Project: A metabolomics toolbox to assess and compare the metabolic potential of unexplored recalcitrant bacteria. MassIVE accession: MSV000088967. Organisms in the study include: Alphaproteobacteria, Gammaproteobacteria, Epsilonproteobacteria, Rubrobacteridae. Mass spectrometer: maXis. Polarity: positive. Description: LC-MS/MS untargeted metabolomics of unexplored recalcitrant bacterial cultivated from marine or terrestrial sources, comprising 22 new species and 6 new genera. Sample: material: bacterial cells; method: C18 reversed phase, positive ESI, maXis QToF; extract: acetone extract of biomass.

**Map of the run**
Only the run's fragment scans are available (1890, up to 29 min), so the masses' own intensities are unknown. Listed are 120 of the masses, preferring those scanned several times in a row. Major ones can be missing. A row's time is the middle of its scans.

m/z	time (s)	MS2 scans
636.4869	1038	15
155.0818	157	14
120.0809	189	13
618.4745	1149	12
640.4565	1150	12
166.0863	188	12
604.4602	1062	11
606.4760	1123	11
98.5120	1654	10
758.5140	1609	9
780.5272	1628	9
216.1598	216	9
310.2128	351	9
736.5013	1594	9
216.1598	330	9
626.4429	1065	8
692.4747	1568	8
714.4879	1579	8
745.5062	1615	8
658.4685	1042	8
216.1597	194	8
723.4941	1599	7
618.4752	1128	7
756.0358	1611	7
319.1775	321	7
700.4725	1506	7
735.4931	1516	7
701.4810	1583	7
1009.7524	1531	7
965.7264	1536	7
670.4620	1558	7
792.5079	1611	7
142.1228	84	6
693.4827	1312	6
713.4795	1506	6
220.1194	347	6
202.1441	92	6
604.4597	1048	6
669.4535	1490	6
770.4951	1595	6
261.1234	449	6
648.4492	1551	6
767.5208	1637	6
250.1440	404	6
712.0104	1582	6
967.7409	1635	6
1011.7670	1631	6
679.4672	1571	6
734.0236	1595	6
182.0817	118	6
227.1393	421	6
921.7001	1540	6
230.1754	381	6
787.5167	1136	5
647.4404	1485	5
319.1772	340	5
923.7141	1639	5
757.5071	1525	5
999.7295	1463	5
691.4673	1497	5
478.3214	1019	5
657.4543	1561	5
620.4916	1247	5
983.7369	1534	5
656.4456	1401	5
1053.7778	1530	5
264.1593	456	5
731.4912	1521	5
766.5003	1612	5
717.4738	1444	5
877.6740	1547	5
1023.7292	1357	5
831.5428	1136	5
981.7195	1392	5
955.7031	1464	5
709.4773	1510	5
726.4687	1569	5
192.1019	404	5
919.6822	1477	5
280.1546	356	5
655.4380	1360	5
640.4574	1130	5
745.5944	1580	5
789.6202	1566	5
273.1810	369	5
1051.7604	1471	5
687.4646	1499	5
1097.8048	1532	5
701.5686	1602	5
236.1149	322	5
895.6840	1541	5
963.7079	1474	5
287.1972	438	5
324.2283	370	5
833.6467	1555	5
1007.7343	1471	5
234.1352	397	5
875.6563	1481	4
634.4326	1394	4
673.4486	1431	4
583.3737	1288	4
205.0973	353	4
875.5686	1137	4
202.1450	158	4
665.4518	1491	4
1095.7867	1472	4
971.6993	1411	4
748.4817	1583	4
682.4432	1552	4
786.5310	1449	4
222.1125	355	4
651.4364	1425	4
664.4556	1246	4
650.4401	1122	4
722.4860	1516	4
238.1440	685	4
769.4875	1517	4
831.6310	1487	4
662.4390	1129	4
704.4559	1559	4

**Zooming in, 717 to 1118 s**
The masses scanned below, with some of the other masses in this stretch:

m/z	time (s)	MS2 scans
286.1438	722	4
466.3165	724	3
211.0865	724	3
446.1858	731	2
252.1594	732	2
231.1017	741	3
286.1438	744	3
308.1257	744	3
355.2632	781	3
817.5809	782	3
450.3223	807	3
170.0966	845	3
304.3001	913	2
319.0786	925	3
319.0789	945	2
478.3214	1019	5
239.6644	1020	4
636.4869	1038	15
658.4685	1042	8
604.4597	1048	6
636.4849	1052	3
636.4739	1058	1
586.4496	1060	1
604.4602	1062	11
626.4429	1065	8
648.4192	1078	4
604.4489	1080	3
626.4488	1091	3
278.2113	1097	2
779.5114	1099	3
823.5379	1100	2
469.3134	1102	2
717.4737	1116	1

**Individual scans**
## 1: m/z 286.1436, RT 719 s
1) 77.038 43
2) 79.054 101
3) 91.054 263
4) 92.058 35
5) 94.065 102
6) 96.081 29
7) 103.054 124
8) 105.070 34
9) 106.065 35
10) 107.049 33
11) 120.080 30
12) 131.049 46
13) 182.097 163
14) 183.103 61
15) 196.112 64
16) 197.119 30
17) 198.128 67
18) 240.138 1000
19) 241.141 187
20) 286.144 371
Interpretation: Ion C17H20NO3+, likely [M+H]+ of C17H19NO3; structure open. Estimated probability 0.99. Likely class: Phenylpropanoic acids.
Peak formulas, by exact mass:
  77.038 C6H5+
  79.054 C6H7+
  91.054 C7H7+ (loss of C10H13NO3)
  94.065 C6H8N+ (loss of C11H12O3)
  103.054 C8H7+ (loss of C9H13NO3)
  131.049 C9H7O+ (loss of C8H13NO2)
  182.097 C13H12N+ (loss of C4H8O3)
  196.112 C14H14N+ (loss of C3H6O3)
  198.128 C14H16N+ (loss of C3H4O3)
  240.138 C16H18NO+ (loss of CH2O2)
  286.144 C17H20NO3+ (precursor)

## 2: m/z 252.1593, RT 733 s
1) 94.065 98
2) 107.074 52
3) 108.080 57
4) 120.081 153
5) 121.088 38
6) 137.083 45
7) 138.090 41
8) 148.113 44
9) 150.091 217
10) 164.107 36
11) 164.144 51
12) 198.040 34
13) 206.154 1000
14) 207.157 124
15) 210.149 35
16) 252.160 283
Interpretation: Ion C14H22NO3+, likely [M+H]+ of C14H21NO3; structure open. Estimated probability 0.99.
Peak formulas, by exact mass:
  94.065 C6H8N+ (loss of C8H14O3)
  108.080 C7H10N+ (loss of C7H12O3)
  120.081 C8H10N+ (loss of C6H12O3)
  138.090 C8H12NO+ (loss of C6H10O2)
  148.113 C10H14N+ (loss of C4H8O3)
  150.091 C9H12NO+ (loss of C5H10O2)
  164.144 C11H18N+ (loss of C3H4O3)
  206.154 C13H20NO+ (loss of CH2O2)
  252.160 C14H22NO3+ (precursor)

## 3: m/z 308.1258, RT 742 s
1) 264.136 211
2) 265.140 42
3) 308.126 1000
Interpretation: Ion C17H19NNaO3+, likely [M+Na]+ of C17H19NO3; structure open. A better scan would help confirm this. Estimated probability 0.72.
Peak formulas, by exact mass:
  264.136 C16H19NNaO+ (loss of CO2)
  308.126 C17H19NNaO3+ (precursor)

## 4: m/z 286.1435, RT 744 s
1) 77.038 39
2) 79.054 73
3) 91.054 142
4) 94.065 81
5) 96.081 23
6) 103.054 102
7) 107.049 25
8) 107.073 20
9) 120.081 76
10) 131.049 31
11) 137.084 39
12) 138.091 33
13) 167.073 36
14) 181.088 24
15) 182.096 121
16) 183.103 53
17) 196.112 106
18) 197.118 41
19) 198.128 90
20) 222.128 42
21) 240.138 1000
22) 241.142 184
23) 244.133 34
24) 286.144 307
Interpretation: Comes out with scan 3, and the two masses fit one molecule, C17H19NO3, as [M+Na]+ there and [M+H]+ here. So this ion is probably C17H20NO3+.
Peak formulas, by exact mass:
  79.054 C6H7+
  91.054 C7H7+ (loss of C10H13NO3)
  94.065 C6H8N+ (loss of C11H12O3)
  103.054 C8H7+ (loss of C9H13NO3)
  120.081 C8H10N+ (loss of C9H10O3)
  182.096 C13H12N+ (loss of C4H8O3)
  196.112 C14H14N+ (loss of C3H6O3)
  198.128 C14H16N+ (loss of C3H4O3)
  222.128 C16H16N+ (loss of CH2O2 + H2O)
  240.138 C16H18NO+ (loss of CH2O2)
  286.144 C17H20NO3+ (precursor)

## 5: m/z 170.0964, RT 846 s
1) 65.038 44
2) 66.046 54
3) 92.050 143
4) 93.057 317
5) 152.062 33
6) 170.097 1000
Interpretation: Diphenylamine, C12H11N, [M+H]+, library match (level 2). SMILES c1ccc(Nc2ccccc2)cc1. Belongs to Benzenoids / Benzene and substituted derivatives.
Peak formulas, by exact mass:
  65.038 C5H5+ (loss of C7H7N)
  92.050 C6H6N+ (piece *Nc1ccccc1)
  93.057 C6H7N+•
  152.062 C12H8+•
  170.097 C12H12N+ (precursor)

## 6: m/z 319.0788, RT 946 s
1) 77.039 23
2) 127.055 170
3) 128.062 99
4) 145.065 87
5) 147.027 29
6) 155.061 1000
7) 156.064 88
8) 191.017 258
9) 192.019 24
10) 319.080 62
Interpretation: Best ion formula, uncertain: C20H15O2S+. Some main peaks are unassigned, so the spectrum may be mixed.

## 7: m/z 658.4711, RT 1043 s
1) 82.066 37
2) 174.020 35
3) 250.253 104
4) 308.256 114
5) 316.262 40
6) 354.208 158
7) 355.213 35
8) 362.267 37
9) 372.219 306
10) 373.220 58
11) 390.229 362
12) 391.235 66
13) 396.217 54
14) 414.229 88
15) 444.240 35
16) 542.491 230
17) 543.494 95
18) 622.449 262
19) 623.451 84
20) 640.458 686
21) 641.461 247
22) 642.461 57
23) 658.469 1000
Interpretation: Best ion formula, uncertain: C34H69NNaO7S+. Another ion of the same compound would help confirm this. Estimated probability 0.71.
Peak formulas, by exact mass:
  82.066 C5H8N+
  174.020 C4H9NNaO3S+
  250.253 C17H32N+
  308.256 C17H35NNaO2+
  372.219 C17H35NNaO4S+
  414.229 C19H37NNaO5S+
  444.240 C20H39NNaO6S+
  640.458 C34H67NNaO6S+ (loss of H2O)
  658.469 C34H69NNaO7S+ (precursor)

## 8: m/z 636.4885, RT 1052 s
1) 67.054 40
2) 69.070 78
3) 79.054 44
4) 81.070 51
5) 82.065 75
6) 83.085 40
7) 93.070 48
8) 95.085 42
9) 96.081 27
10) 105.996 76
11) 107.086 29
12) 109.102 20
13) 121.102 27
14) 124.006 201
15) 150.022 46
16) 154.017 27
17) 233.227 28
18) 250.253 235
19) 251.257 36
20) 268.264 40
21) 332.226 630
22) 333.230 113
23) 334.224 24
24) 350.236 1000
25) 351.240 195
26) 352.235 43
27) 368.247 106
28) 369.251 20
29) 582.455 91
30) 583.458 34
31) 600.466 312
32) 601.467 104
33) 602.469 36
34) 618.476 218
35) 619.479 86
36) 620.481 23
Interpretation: Ion C34H70NO7S+, likely [M+H]+ of C34H69NO7S; structure open. Estimated probability 0.74.
Peak formulas, by exact mass:
  69.070 C5H9+
  79.054 C6H7+
  81.070 C6H9+
  82.065 C5H8N+
  93.070 C7H9+
  95.085 C7H11+
  105.996 C2H4NO2S+
  124.006 C2H6NO3S+
  150.022 C4H8NO3S+
  250.253 C17H32N+
  332.226 C17H34NO3S+
  350.236 C17H36NO4S+
  352.235 C16H34NO7+
  368.247 C17H38NO5S+
  582.455 C34H64NO4S+ (loss of 3 H2O)
  600.466 C34H66NO5S+ (loss of 2 H2O)
  618.476 C34H68NO6S+ (loss of H2O)

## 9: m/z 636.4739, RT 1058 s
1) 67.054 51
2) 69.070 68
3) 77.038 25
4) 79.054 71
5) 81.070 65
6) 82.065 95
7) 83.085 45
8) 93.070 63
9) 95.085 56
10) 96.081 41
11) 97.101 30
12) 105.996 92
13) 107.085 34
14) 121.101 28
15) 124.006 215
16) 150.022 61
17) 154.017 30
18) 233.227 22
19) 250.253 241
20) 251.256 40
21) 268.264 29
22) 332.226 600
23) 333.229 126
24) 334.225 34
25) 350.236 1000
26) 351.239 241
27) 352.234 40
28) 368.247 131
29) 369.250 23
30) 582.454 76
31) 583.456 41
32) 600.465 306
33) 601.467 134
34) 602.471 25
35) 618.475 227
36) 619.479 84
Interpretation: Low-mass fragments fit 95.085 C7H11+, 93.070 C7H9+, 82.065 C5H8N+, 81.070 C6H9+, 79.054 C6H7+, 69.070 C5H9+, 67.054 C5H7+. No confident formula. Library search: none.

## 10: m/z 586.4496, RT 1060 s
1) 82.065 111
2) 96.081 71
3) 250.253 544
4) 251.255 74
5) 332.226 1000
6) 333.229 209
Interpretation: Composition C33H64NO5S+; not identified further. Estimated probability 0.97. Likely class: Fatty Acyls.
Peak formulas, by exact mass:
  82.065 C5H8N+
  96.081 C6H10N+
  250.253 C17H32N+
  332.226 C17H34NO3S+
Chance of each structure:
  CC(C)CCCCCCCCCC=CC(O)C(CS(=O)(=O)O)NC(=O)C(O)CCCCCCCCCCCC(C)C as [M+H-H2O]+ (in silico): 17%
  CCCCCCC=CCCCCCCCC(=O)NC(CS(=O)(=O)O)C(O)C=CCCCCCCCCCCCC as [M+H]+: 6%
  other: 77%

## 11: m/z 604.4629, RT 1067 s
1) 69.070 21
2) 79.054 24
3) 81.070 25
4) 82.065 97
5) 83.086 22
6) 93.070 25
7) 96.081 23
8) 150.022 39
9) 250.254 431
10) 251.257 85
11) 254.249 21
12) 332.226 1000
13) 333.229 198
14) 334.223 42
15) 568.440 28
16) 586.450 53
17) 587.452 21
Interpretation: Ion C33H66NO6S+, likely [M+H]+ of C33H65NO6S; structure open. Estimated probability 0.97. Likely class: Fatty Acyls.
Peak formulas, by exact mass:
  82.065 C5H8N+
  250.254 C17H32N+
  332.226 C17H34NO3S+
  334.223 C16H32NO6+
  586.450 C33H64NO5S+ (loss of H2O)
Chance of each structure for C33H65NO6S [M+H]+:
  CC(C)CCCCCCCCCC=CC(O)C(CS(=O)(=O)O)NC(=O)C(O)CCCCCCCCCCCC(C)C (in silico): 17%
  CCCCCCCCCCCCC=CC(O)C(CS(=O)(=O)O)NC(=O)C(O)CCCCCCCCCCCCCC: 10%
  other: 73%

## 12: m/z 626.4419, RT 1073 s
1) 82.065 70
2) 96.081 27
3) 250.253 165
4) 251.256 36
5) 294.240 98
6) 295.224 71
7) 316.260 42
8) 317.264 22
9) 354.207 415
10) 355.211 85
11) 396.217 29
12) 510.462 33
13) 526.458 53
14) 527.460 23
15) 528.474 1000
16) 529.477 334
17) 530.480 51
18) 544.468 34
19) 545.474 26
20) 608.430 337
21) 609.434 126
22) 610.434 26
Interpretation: Comes out with scan 11, and together they fit one molecule, C33H65NO6S, as [M+H]+ there and [M+Na]+ here. The ion is then C33H65NNaO6S+.
Peak formulas, by exact mass:
  82.065 C5H8N+
  250.253 C17H32N+
  294.240 C16H33NNaO2+
  295.224 C16H32NaO3+
  316.260 C19H35NNaO+
  354.207 C17H33NNaO3S+
  528.474 C33H63NNaO2+ (loss of H2O4S)
  608.430 C33H63NNaO5S+ (loss of H2O)
Chance of each structure for C33H65NO6S [M+Na]+:
  CC(C)CCCCCCCCCC=CC(O)C(CS(=O)(=O)O)NC(=O)C(O)CCCCCCCCCCCC(C)C (in silico): 15%
  other: 85%

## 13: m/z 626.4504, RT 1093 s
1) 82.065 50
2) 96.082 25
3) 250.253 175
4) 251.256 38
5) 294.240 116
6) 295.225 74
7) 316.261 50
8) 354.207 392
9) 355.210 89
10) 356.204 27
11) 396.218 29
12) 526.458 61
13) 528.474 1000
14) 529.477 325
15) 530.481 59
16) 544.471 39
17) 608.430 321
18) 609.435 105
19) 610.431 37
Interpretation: Losses from the precursor: H3PO4 to 528.474. Low-mass fragments fit 82.065 C5H8N+. No confident formula. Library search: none.

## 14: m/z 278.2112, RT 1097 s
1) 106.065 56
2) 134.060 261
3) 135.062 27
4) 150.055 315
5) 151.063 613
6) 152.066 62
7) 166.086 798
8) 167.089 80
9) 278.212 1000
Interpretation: [M+H]+ of C17H27NO2: 2-Ethylhexyl 4-(dimethylamino)benzoate, CCCCC(CC)COC(=O)c1ccc(N(C)C)cc1. Estimated probability 0.95. Likely class: Benzene and substituted derivatives.
Peak formulas, by exact mass:
  106.065 C7H8N+ (loss of C10H20O2)
  134.060 C8H8NO+ (loss of C9H20O)
  150.055 C8H8NO2+ (loss of C9H20)
  151.063 C8H9NO2+•
  166.086 C9H12NO2+ (piece *OC(=O)c1ccc(N(C)C)cc1)
  278.212 C17H28NO2+ (precursor)
Chance of each structure for C17H27NO2 [M+H]+:
  2-Ethylhexyl 4-(dimethylamino)benzoate, CCCCC(CC)COC(=O)c1ccc(N(C)C)cc1: 95%
  other: 5%

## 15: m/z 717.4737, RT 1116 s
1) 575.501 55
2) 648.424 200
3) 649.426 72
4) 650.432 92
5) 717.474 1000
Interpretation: Best ion formula, uncertain: C42H67N2NaO4P+.

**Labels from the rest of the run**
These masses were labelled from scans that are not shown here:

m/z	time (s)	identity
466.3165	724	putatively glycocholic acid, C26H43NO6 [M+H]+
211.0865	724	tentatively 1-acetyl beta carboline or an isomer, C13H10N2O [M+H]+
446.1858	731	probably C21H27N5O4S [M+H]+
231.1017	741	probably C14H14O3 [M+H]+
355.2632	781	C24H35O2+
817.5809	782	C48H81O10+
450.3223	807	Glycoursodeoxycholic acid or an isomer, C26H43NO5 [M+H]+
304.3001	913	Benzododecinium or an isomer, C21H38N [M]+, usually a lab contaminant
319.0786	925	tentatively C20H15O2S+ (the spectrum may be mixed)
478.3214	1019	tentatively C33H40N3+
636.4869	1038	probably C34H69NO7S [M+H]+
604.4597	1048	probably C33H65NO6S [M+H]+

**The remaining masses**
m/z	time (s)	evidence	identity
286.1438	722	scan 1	probably C17H19NO3 [M+H]+
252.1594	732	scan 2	probably C14H21NO3 [M+H]+
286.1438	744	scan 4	probably C17H19NO3 [M+H]+
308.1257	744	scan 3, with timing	probably [M+Na]+ of the molecule that gives 286.1438 (C17H19NO3)
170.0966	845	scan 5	putatively Diphenylamine, C12H11N [M+H]+
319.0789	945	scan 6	tentatively C20H15O2S+ (the spectrum may be mixed)
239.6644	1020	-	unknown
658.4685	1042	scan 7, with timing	probably [M+Na]+ of the molecule that gives 636.4869 (C34H69NO7S)
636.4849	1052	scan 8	probably C34H69NO7S [M+H]+
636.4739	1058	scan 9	unknown
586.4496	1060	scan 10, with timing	probably [M+H-H2O]+ of the molecule that gives 604.4602 (C33H65NO6S)
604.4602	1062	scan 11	probably C33H65NO6S [M+H]+
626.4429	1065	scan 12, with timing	probably [M+Na]+ of the molecule that gives 604.4602 (C33H65NO6S)
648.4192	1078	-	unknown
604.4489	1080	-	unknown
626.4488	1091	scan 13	unknown
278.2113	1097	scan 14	2-Ethylhexyl 4-(dimethylamino)benzoate, C17H27NO2 [M+H]+
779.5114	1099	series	probably a PEG-type polymer or detergent, one of a series with steps of C2H4O
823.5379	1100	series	probably a PEG-type polymer or detergent, one of a series with steps of C2H4O
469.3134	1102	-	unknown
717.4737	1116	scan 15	tentatively C42H67N2NaO4P+

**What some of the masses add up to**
- At 744 s, 2 masses probably come from one molecule, C17H19NO3: 286.1438 [M+H]+ and 308.1257 [M+Na]+.
- At 1038 s, 2 masses probably come from one molecule, C34H69NO7S: 636.4869 [M+H]+ and 658.4685 [M+Na]+.
- At 1062 s, 3 masses probably come from one molecule, C33H65NO6S: 604.4602 [M+H]+, 626.4429 [M+Na]+ and 586.4496 [M+H-H2O]+.